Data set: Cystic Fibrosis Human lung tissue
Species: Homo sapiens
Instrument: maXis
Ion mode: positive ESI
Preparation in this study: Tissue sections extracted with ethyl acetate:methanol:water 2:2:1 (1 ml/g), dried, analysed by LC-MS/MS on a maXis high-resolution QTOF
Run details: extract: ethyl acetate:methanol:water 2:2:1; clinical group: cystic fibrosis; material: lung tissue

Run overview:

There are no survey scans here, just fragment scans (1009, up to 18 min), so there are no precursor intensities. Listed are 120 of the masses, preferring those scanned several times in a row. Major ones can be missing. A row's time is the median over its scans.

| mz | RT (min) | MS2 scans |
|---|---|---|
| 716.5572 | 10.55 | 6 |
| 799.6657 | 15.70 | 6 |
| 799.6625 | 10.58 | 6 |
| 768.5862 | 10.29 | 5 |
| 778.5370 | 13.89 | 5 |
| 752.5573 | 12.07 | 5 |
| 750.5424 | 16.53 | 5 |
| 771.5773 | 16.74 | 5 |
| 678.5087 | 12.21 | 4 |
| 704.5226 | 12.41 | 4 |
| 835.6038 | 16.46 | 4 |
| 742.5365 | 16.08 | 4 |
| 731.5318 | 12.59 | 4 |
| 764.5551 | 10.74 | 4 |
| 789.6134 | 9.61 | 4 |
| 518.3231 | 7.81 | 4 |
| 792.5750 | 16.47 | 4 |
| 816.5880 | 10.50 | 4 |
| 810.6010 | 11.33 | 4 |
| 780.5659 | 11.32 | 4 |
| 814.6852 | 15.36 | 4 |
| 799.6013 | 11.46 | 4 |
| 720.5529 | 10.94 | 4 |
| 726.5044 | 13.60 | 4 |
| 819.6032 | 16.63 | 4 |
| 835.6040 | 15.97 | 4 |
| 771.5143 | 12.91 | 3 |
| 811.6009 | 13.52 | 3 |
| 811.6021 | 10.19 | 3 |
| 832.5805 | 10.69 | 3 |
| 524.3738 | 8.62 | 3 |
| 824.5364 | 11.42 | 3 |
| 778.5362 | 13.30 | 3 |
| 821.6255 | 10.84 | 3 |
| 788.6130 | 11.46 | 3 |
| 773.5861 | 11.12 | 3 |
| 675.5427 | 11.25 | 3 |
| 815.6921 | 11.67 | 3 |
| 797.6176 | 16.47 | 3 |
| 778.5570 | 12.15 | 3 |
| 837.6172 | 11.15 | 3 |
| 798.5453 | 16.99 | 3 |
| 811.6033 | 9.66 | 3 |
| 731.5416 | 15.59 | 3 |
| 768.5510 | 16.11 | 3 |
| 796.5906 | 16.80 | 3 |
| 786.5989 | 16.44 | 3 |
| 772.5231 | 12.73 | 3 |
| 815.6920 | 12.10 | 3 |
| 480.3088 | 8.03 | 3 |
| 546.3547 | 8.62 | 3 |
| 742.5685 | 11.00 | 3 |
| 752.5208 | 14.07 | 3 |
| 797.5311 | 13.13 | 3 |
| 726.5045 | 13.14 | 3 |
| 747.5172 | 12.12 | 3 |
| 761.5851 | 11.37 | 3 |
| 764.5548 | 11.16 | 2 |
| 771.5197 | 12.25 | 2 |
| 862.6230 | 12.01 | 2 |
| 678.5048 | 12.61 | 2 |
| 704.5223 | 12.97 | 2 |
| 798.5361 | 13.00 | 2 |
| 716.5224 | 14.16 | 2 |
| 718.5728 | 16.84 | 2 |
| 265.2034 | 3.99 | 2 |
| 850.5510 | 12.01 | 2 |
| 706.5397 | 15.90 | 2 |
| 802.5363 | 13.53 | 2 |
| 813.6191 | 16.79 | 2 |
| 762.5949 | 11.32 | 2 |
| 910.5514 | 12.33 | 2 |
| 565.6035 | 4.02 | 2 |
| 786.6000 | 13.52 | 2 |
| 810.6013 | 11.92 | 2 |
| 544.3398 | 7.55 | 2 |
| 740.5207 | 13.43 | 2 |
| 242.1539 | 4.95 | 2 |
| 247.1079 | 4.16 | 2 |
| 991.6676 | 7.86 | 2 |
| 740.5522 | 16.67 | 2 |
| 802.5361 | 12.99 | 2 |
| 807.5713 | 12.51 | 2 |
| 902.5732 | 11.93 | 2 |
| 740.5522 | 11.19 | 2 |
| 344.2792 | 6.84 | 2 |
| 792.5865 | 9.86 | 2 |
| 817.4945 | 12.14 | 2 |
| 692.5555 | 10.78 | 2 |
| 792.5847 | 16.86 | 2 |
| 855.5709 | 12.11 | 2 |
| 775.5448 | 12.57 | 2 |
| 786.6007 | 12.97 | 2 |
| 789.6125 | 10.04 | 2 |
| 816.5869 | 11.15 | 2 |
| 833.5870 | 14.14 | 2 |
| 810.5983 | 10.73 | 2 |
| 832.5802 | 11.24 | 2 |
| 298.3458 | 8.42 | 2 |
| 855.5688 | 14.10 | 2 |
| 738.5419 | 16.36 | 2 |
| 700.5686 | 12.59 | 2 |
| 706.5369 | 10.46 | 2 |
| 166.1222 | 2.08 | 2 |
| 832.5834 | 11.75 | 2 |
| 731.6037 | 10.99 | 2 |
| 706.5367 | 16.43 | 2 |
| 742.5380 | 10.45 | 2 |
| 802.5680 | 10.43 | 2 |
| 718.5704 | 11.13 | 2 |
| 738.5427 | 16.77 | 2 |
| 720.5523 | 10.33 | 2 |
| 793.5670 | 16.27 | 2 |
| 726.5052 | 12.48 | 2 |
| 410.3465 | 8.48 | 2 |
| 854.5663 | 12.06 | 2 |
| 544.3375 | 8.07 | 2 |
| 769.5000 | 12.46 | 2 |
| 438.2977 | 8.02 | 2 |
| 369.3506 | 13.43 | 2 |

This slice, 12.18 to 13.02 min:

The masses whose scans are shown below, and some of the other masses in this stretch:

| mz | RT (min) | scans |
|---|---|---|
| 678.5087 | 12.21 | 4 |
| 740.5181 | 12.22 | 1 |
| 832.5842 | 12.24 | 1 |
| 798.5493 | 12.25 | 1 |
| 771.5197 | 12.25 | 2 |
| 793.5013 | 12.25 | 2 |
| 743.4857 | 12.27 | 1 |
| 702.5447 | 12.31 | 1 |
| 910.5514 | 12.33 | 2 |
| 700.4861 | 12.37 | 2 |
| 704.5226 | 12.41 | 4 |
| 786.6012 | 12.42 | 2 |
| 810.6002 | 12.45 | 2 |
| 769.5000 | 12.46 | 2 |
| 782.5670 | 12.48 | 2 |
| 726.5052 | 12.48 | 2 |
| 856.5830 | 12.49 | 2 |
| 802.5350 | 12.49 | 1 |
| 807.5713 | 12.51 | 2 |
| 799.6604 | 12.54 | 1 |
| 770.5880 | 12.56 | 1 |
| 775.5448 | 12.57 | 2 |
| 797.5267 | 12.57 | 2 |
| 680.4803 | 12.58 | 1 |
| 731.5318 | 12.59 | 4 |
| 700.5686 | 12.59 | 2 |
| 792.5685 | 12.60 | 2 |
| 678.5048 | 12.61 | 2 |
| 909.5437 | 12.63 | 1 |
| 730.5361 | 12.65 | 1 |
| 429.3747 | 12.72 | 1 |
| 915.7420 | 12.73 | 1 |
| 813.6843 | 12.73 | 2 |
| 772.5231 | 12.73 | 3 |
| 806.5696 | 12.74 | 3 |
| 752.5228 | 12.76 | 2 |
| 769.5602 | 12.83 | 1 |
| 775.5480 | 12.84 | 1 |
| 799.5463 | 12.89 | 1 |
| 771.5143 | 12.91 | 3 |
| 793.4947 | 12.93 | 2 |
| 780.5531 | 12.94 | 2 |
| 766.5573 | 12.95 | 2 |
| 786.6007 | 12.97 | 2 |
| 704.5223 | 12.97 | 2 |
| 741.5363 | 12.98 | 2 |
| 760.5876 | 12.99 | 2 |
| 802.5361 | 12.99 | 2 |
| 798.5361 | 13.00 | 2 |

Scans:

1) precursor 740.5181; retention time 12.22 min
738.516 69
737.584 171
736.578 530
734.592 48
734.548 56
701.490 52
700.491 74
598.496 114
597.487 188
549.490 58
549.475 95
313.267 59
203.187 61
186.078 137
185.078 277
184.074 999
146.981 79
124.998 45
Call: Best ion formula, uncertain: C41H75NO8P+.
Peaks: 598.496: C35H69NO4P+; 700.491: C38H71NO8P+ loss of C3H4

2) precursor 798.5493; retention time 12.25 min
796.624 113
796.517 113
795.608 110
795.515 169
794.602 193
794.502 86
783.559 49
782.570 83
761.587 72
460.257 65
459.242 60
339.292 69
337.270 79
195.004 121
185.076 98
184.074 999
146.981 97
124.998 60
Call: Best ion formula, uncertain: C40H81NO12P+.
Peaks: 195.004: C5H8O6P+

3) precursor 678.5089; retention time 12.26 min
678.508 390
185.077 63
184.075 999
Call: Likely formula C36H72NO8P ([M+H]+, ion C36H73NO8P+). Class: Glycerophospholipids.

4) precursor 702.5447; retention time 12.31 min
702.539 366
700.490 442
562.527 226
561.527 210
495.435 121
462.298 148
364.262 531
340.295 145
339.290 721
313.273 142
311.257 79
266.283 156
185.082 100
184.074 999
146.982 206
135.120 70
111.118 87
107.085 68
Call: Composition C39H77NO7P+; not identified further. Class: Glycerophospholipids.
Peaks: 107.085: C8H11+; 111.118: C8H15+; 266.283: C18H36N+; 311.257: C19H35O3+; 313.273: C19H37O3+; 339.290: C21H39O3+; 462.298: C23H45NO6P+; 561.527: C37H69O3+; 702.539: C39H77NO7P+ (precursor)

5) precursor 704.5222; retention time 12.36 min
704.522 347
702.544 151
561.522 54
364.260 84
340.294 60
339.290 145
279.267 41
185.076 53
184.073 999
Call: Likely formula C38H74NO8P ([M+H]+, ion C38H75NO8P+). Class: Glycerophospholipids.
Peaks: 279.267: C19H35O+; 339.290: C21H39O3+; 364.260: C18H39NO4P+; 561.522: C37H69O3+; 704.522: C38H75NO8P+ (precursor)

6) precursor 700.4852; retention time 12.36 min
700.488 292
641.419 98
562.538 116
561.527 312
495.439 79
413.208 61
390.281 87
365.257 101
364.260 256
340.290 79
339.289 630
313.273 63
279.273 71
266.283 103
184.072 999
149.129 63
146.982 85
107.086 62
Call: Likely formula C38H70NO8P ([M+H]+, ion C38H71NO8P+).
Peaks: 107.086: C8H11+; 266.283: C18H36N+; 313.273: C19H37O3+; 339.289: C21H39O3+; 364.260: C18H39NO4P+; 365.257: C21H35NO4+•; 413.208: C21H34O6P+; 495.439: C31H59O4+; 561.527: C37H69O3+; 641.419: C35H62O8P+ loss of C3H9N; 700.488: C38H71NO8P+ (precursor)

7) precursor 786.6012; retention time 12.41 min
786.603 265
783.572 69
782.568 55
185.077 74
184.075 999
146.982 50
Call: Composition C44H85NO8P+; not identified further.

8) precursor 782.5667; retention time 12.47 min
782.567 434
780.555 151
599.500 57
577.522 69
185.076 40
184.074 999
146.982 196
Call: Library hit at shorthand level: PC 34:1 | C42H82NO8P | [M+Na]+. Only the total of carbons and double bonds is known.

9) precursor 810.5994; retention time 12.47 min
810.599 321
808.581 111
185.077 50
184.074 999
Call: Likely formula C46H84NO8P ([M+H]+, ion C46H85NO8P+). Class: Glycerophospholipids.

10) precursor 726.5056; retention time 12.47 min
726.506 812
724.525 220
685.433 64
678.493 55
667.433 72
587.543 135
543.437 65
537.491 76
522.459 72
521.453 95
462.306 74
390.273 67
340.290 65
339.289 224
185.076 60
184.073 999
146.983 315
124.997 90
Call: Appears at about the same time as scan 5, and the two masses fit one molecule, C38H74NO8P, as [M+H]+ there and [M+Na]+ here. That would make the ion C38H74NNaO8P+.
Peaks: 390.273: C18H42NNaO4P+; 667.433: C35H65NaO8P+ loss of C3H9N; 726.506: C38H74NNaO8P+ (precursor)

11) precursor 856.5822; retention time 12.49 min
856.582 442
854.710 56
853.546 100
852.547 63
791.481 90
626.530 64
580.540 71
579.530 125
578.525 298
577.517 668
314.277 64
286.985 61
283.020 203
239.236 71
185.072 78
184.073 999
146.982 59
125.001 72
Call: Likely formula C50H82NO8P ([M+H]+, ion C50H83NO8P+). Class: Glycerophospholipids.
Peaks: 239.236: C16H31O+; 577.517: C37H69O4+; 578.525: C33H73NO4P+; 856.582: C50H83NO8P+ (precursor)

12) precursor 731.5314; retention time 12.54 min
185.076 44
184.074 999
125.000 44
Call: Best ion formula, uncertain: C39H76N2O8P+.

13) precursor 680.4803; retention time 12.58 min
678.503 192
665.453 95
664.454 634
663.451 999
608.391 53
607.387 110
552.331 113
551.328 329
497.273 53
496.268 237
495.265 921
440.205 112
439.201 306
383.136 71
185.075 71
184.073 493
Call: Composition C42H67NO4P+; not identified further. Class: Organic phosphoric acids and derivatives.
Peaks: 439.201: C26H32O4P+; 495.265: C30H40O4P+; 551.328: C34H48O4P+; 607.387: C38H56O4P+ loss of C4H11N; 663.451: C42H64O4P+ loss of NH3; 664.454: C41H63NO4P+ loss of CH4

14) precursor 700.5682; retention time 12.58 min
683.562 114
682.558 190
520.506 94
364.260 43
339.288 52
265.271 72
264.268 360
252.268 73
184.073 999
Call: Level 3: HexCer 18:1;O2/16:0 | C40H77NO8 | [M+H]+. Double-bond positions are not determined.
Peaks: 252.268: C17H34N+; 264.268: C18H34N+; 339.288: C21H39O3+; 520.506: C34H66NO2+; 682.558: C40H76NO7+ loss of H2O

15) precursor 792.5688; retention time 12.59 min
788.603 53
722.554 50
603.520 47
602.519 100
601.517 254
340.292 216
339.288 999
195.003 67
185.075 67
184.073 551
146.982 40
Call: Composition C42H83NO10P+; not identified further. Class: Glycerophospholipids.
Peaks: 339.288: C21H39O3+; 601.517: C39H69O4+

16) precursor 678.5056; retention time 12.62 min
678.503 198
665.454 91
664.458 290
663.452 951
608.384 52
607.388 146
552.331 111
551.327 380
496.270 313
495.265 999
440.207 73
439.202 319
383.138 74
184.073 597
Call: [M+H]+ of PC 28:0, C36H72NO8P (rule-based lipid annotation). Only the total of carbons and double bonds is known.

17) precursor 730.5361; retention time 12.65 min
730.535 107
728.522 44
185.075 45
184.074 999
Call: Fragments are those of a phosphatidylcholine. Mass fits PC 32:2, C40H76NO8P, as [M+H]+. Only the total of carbons and double bonds is known.

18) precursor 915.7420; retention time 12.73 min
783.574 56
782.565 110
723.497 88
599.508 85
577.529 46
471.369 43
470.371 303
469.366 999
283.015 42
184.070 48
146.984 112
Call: Best ion formula, uncertain: C58H100NaO6+.
Peaks: 577.529: C39H70NaO+; 599.508: C39H67O4+

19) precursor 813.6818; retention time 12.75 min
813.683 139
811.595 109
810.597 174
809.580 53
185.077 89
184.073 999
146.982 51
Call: Likely formula C47H93N2O6P ([M+H]+, ion C47H94N2O6P+).

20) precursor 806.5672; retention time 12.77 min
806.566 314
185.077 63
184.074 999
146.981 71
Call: Likely formula C46H80NO8P ([M+H]+, ion C46H81NO8P+). Class: Glycerophospholipids.

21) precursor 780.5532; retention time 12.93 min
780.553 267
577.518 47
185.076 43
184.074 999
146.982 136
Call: [M+H]+ of PC 36:5, C44H78NO8P.
Peaks: 577.518: C37H69O4+; 780.553: C44H79NO8P+ (precursor)

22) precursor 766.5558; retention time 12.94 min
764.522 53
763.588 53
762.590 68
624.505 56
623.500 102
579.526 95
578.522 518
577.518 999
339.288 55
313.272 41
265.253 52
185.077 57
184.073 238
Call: phosphatidylglycerol (or its isomer BMP); PG 34:1; C40H77O10P; [M+NH4]+.
Peaks: 265.253: C18H33O+; 313.272: C19H37O3+; 339.288: C21H39O3+; 577.518: C37H69O4+; 623.500: C34H72O7P+

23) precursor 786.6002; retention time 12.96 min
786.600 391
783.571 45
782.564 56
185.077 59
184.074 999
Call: Composition C44H85NO8P+; not identified further.

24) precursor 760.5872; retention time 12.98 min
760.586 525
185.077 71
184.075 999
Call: Likely formula C42H82NO8P ([M+H]+, ion C42H83NO8P+).

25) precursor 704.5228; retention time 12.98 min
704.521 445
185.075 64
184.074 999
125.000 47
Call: Lipid: PC 30:1 (C38H74NO8P, [M+H]+).

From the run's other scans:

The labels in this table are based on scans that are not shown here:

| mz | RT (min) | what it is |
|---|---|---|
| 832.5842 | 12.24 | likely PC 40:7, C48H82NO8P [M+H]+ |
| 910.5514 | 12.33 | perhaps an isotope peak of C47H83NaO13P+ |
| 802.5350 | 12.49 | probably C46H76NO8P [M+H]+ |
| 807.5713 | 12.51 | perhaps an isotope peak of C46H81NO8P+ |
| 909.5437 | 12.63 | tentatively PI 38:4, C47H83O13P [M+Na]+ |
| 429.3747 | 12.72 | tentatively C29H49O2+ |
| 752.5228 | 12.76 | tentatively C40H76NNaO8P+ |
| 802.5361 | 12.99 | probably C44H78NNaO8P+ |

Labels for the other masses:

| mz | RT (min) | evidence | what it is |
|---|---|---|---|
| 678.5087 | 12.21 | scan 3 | probably C36H72NO8P [M+H]+ |
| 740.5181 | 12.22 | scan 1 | tentatively C41H75NO8P+ |
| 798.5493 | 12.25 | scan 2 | tentatively C40H81NO12P+ |
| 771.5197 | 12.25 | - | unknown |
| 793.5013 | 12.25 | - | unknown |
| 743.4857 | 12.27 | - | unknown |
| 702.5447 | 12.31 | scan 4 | C39H77NO7P+ |
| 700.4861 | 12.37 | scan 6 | probably C38H70NO8P [M+H]+ |
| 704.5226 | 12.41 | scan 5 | probably C38H74NO8P [M+H]+ |
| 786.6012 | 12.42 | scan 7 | C44H85NO8P+ |
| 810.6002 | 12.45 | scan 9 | probably C46H84NO8P [M+H]+ |
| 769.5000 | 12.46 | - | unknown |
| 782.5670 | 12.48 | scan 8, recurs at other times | putatively PC 34:1, C42H82NO8P [M+Na]+ (perhaps background, or a peak's tail) |
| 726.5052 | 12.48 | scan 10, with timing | probably [M+Na]+ of the molecule that gives 704.5226 (C38H74NO8P) |
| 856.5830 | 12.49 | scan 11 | probably C50H82NO8P [M+H]+ |
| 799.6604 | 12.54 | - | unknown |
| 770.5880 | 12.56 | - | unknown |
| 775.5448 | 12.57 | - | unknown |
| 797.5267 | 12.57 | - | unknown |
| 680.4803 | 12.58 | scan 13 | C42H67NO4P+ |
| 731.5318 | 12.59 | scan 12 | tentatively C39H76N2O8P+ |
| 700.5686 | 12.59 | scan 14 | HexCer 18:1;O2/16:0, C40H77NO8 [M+H]+ |
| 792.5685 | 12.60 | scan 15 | C42H83NO10P+ |
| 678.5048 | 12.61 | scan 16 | PC 28:0, C36H72NO8P [M+H]+ |
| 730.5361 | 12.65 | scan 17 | PC 32:2, C40H76NO8P [M+H]+ |
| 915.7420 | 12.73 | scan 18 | tentatively C58H100NaO6+ |
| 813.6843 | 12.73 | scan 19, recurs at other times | probably C47H93N2O6P [M+H]+ (perhaps background, or a peak's tail) |
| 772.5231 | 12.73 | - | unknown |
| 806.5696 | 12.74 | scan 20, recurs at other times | probably C46H80NO8P [M+H]+ (perhaps background, or a peak's tail) |
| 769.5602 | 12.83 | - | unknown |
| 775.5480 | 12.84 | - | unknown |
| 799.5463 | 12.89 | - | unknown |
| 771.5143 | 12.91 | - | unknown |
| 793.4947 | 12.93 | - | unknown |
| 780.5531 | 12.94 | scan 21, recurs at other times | PC 36:5, C44H78NO8P [M+H]+ (perhaps background, or a peak's tail) |
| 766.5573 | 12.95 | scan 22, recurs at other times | PG 34:1 or its isomer BMP, C40H77O10P [M+NH4]+ (perhaps background, or a peak's tail) |
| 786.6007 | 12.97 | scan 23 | C44H85NO8P+ |
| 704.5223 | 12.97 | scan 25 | PC 30:1, C38H74NO8P [M+H]+ |
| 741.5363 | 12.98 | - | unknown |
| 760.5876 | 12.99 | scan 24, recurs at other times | probably C42H82NO8P [M+H]+ (perhaps background, or a peak's tail) |
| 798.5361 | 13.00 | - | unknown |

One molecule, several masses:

- At 12.41 min, 2 masses probably come from one molecule, C38H74NO8P: 704.5226 [M+H]+ and 726.5052 [M+Na]+.